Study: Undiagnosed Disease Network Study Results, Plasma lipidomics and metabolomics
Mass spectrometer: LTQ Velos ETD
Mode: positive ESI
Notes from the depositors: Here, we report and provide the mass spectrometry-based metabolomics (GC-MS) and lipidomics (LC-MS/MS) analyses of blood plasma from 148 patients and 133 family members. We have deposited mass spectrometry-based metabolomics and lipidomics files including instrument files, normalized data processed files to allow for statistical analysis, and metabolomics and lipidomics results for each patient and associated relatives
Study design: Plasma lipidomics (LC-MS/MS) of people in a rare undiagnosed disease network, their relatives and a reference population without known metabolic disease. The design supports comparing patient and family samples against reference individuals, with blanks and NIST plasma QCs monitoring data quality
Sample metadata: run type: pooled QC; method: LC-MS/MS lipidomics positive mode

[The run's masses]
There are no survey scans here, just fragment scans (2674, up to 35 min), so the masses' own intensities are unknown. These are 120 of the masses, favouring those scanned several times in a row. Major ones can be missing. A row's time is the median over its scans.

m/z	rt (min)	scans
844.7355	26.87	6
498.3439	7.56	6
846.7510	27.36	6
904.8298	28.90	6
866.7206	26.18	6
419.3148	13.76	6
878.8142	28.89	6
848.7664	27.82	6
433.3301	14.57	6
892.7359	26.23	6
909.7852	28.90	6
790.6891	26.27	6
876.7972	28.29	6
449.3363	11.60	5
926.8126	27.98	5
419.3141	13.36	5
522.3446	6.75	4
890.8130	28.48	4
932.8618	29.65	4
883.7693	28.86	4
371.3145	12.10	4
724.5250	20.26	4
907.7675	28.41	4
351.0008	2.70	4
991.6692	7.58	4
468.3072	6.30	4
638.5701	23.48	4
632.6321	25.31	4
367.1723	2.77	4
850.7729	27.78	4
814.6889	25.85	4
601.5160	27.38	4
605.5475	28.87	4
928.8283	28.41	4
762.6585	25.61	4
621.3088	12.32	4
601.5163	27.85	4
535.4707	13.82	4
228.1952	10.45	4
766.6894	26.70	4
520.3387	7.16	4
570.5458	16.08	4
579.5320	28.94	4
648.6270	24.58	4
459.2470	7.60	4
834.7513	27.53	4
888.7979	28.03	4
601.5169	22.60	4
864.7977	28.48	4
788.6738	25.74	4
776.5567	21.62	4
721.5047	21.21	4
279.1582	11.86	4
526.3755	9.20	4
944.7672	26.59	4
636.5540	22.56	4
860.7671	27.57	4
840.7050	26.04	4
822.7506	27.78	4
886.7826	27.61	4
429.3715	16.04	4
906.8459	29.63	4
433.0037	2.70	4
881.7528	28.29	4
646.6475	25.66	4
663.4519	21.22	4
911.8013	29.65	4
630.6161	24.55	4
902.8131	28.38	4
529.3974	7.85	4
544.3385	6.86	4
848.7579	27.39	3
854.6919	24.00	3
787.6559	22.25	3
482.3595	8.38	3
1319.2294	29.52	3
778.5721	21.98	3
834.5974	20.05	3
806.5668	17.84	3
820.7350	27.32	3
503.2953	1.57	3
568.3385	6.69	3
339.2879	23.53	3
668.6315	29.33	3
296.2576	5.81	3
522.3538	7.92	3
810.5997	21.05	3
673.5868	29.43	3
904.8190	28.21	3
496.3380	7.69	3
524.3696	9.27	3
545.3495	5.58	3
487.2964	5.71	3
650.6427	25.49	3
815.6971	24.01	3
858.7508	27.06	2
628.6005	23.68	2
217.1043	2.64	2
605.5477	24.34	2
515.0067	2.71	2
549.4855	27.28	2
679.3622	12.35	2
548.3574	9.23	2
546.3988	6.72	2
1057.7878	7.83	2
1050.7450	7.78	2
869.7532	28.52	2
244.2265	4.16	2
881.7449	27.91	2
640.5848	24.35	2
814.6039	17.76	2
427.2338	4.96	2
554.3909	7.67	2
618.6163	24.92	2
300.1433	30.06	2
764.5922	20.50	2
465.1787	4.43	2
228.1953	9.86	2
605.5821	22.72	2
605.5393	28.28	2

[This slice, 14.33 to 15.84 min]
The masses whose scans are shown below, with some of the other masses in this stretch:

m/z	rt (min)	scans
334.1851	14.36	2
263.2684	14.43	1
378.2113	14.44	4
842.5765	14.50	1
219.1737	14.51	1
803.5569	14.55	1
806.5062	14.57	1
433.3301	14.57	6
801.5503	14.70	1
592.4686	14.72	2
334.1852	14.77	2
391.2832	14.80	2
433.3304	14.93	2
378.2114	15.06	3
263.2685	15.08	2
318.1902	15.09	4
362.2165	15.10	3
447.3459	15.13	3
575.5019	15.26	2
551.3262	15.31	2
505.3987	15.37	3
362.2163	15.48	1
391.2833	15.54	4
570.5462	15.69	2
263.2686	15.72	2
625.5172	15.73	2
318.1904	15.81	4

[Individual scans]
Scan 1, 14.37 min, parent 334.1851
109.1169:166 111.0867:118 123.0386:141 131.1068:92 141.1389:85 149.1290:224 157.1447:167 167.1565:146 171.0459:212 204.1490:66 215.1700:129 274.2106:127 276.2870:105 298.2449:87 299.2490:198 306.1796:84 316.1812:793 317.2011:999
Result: Small ions: 157.1447 C7H17N4+, 141.1389 C8H17N2+, 131.1068 C7H15O2+.

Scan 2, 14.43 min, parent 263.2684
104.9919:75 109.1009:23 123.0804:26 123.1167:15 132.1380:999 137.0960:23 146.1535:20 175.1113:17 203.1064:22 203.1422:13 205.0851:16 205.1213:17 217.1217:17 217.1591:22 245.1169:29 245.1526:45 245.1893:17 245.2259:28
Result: Ion formula probably C14H35N2O2+.
Annotated peaks:
- 132.1380: C7H18NO+ (loss of C7H17NO)

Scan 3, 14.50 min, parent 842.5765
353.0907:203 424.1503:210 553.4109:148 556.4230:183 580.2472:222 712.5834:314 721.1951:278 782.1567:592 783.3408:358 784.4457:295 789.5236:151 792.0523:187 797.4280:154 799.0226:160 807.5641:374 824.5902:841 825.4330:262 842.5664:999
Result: Ion formula probably C50H76N5O6+. This ion alone may not settle the call.

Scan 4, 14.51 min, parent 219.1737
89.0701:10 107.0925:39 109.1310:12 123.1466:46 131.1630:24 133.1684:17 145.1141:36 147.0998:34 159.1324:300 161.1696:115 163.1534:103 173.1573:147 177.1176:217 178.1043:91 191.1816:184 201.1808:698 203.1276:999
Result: Ion formula probably C15H23O+. A better scan would help confirm this. Much of the strong signal is not assigned to this ion.

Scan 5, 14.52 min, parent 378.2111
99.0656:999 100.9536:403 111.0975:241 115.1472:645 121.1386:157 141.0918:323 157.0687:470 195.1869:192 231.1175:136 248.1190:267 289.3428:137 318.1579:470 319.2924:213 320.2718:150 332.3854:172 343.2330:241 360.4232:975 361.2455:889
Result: Small ions: 99.0656 C3H7N4+.

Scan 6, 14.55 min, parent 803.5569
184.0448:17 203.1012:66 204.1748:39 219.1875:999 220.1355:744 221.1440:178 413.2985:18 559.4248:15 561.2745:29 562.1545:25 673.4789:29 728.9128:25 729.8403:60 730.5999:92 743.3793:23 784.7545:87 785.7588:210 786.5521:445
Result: Ion formula probably C48H73N4O6+. The selected precursor is its M+2 isotope peak.

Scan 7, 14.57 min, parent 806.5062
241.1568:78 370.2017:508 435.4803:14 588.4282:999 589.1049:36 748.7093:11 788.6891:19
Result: Ion C48H69N3NaO6+, likely [M+Na]+ of C48H69N3O6; structure open. Likely class: Benzene and substituted derivatives. A better scan would help confirm this.
Annotated peaks:
- 370.2017: C22H28NO4+

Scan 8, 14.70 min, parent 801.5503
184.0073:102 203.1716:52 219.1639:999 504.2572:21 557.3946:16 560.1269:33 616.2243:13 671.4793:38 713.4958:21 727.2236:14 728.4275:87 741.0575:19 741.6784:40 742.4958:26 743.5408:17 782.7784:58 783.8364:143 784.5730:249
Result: Ion formula probably C48H73N4O6+. A better scan would help confirm this.

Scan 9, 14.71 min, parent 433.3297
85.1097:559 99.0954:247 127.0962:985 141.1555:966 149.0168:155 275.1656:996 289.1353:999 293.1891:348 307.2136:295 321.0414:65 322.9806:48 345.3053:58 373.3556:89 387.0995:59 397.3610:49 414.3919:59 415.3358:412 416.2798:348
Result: Ion formula probably C27H45O4+. A better scan would help confirm this. Much of the strong signal is not assigned to this ion.

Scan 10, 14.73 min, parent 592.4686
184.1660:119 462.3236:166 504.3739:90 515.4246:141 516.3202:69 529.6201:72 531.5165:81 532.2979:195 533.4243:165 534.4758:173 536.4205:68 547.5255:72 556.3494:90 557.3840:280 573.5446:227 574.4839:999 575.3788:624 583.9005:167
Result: Composition C32H67NO6P+; not identified further. A better scan would help confirm this.

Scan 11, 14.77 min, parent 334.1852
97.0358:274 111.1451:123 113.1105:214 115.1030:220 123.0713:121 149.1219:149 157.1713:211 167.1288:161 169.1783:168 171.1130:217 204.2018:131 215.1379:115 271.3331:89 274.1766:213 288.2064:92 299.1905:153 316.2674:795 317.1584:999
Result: Losses from the precursor: NH3 to 317.1584. Small ions: 167.1288 C8H15N4+.

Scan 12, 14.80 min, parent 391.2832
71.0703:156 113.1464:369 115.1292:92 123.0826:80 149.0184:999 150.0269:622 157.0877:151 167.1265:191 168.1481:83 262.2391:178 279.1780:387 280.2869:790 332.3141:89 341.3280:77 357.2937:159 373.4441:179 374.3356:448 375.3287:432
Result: Ion formula probably C24H39O4+. Much of the strong signal is not assigned to this ion.

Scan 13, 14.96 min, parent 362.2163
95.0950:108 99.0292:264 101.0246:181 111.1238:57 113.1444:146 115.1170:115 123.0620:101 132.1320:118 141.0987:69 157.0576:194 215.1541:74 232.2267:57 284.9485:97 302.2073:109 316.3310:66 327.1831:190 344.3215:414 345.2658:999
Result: Composition C17H32NO7+; not identified further. A better scan would help confirm this.

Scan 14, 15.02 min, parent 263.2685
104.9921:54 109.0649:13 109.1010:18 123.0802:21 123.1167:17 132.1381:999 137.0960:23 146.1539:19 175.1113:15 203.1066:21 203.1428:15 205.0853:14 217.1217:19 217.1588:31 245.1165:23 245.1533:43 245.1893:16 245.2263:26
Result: Ion formula probably C14H35N2O2+.
Annotated peaks:
- 132.1381: C7H18NO+ (loss of C7H17NO)

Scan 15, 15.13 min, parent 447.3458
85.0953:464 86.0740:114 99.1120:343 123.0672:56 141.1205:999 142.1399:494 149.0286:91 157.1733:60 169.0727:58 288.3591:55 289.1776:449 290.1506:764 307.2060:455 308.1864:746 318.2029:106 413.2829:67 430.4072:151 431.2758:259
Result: Ion formula probably C28H47O4+. Much of the strong signal is not assigned to this ion.

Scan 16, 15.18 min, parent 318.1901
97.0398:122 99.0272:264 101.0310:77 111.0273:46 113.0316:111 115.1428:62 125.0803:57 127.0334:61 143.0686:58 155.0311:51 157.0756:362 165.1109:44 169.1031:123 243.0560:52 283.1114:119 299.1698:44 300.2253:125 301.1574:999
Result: Composition C15H28NO6+; not identified further. A better scan would help confirm this. Much of the strong signal is not assigned to this ion.

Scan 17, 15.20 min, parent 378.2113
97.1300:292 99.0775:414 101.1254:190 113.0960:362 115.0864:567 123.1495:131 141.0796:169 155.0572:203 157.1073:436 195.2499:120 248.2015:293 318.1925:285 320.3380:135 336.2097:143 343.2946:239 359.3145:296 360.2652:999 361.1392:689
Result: Small ions: 115.0864 C5H11N2O+, 113.0960 C7H13O+.

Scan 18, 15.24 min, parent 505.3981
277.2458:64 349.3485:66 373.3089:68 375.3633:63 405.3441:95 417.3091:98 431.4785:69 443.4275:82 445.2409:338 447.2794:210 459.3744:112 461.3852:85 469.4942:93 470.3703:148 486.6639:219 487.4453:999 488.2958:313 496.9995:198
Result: Ion formula probably C30H53N2O4+. A better scan would help confirm this. Much of the strong signal is not assigned to this ion.

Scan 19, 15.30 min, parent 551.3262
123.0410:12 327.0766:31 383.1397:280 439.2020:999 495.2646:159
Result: Tentatively bis(2,4-ditert-butylphenyl) phenyl phosphate, CC(C)(C)c1ccc(OP(=O)(Oc2ccccc2)Oc2ccc(C(C)(C)C)cc2C(C)(C)C)c(C(C)(C)C)c1 (C34H47O4P, [M+H]+).
Annotated peaks:
- 383.1397: C22H24O4P+ (loss of C12H24)
- 439.2020: C26H32O4P+ (loss of C8H16)
- 495.2646: C30H40O4P+ (loss of C4H8)
Possible structures for C34H47O4P [M+H]+ (probability):
- 55% bis(2,4-ditert-butylphenyl) phenyl phosphate, CC(C)(C)c1ccc(OP(=O)(Oc2ccccc2)Oc2ccc(C(C)(C)C)cc2C(C)(C)C)c(C(C)(C)C)c1
- 45% none of these

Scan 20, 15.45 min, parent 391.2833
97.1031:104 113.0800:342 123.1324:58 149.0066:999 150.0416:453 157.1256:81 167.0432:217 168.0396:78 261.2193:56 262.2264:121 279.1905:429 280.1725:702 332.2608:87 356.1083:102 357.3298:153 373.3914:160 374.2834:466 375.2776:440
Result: Ion formula probably C24H39O4+. A better scan would help confirm this. Much of the strong signal is not assigned to this ion.

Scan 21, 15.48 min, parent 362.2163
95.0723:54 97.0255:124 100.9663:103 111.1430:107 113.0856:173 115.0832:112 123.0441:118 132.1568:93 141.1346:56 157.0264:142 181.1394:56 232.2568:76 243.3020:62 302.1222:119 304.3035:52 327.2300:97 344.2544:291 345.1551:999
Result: Composition C17H32NO7+; not identified further. A better scan would help confirm this. Much of the strong signal is not assigned to this ion.

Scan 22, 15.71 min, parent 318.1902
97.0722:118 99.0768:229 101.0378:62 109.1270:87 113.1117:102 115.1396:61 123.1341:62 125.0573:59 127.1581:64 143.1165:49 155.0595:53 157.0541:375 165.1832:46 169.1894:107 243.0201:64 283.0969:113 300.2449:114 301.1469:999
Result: Composition C15H28NO6+; not identified further. A better scan would help confirm this. Much of the strong signal is not assigned to this ion.

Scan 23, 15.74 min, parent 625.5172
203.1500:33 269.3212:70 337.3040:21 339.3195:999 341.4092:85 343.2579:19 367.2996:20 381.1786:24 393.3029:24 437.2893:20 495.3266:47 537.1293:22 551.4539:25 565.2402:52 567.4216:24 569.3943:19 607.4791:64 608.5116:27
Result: Ion formula probably C41H69O4+. Much of the strong signal is not assigned to this ion.

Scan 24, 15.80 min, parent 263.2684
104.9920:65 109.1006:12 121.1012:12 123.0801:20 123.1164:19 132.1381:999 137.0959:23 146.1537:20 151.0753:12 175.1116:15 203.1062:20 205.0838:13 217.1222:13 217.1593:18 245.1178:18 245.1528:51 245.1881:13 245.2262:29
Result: Ion formula probably C14H35N2O2+.
Annotated peaks:
- 132.1381: C7H18NO+ (loss of C7H17NO)

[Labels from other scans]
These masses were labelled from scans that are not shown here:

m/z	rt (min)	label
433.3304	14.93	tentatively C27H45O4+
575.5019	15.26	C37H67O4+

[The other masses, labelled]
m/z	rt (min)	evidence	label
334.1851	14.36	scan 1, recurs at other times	unlabelled (perhaps background, or a peak's tail)
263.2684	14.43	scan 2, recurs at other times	tentatively C14H35N2O2+ (perhaps background, or a peak's tail)
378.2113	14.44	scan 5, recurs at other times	unlabelled (perhaps background, or a peak's tail)
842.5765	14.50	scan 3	tentatively C50H76N5O6+
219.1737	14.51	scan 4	tentatively C15H23O+ (the spectrum may be mixed)
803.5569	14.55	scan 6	perhaps an isotope peak of C48H73N4O6+
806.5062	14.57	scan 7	probably C48H69N3O6 [M+Na]+
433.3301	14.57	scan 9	tentatively C27H45O4+ (the spectrum may be mixed)
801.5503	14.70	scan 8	tentatively C48H73N4O6+
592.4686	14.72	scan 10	probably C32H67NO6P+
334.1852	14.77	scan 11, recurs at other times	unlabelled (perhaps background, or a peak's tail)
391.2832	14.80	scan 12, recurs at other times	tentatively C24H39O4+ (the spectrum may be mixed) (perhaps background, or a peak's tail)
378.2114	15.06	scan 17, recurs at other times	unlabelled (perhaps background, or a peak's tail)
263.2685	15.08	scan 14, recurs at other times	tentatively C14H35N2O2+ (perhaps background, or a peak's tail)
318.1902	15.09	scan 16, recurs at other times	probably C15H28NO6+ (the spectrum may be mixed) (perhaps background, or a peak's tail)
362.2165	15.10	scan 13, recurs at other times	probably C17H32NO7+ (perhaps background, or a peak's tail)
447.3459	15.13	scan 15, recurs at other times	tentatively C28H47O4+ (the spectrum may be mixed) (perhaps background, or a peak's tail)
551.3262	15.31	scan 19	tentatively bis(2,4-ditert-butylphenyl) phenyl phosphate, C34H47O4P [M+H]+, usually a lab contaminant
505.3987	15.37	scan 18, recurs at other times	tentatively C30H53N2O4+ (the spectrum may be mixed) (perhaps background, or a peak's tail)
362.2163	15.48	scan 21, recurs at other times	probably C17H32NO7+ (the spectrum may be mixed) (perhaps background, or a peak's tail)
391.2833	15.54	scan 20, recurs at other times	tentatively C24H39O4+ (the spectrum may be mixed) (perhaps background, or a peak's tail)
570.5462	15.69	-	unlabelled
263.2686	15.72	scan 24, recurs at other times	tentatively C14H35N2O2+ (perhaps background, or a peak's tail)
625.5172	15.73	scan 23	tentatively C41H69O4+ (the spectrum may be mixed)
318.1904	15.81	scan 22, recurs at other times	probably C15H28NO6+ (the spectrum may be mixed) (perhaps background, or a peak's tail)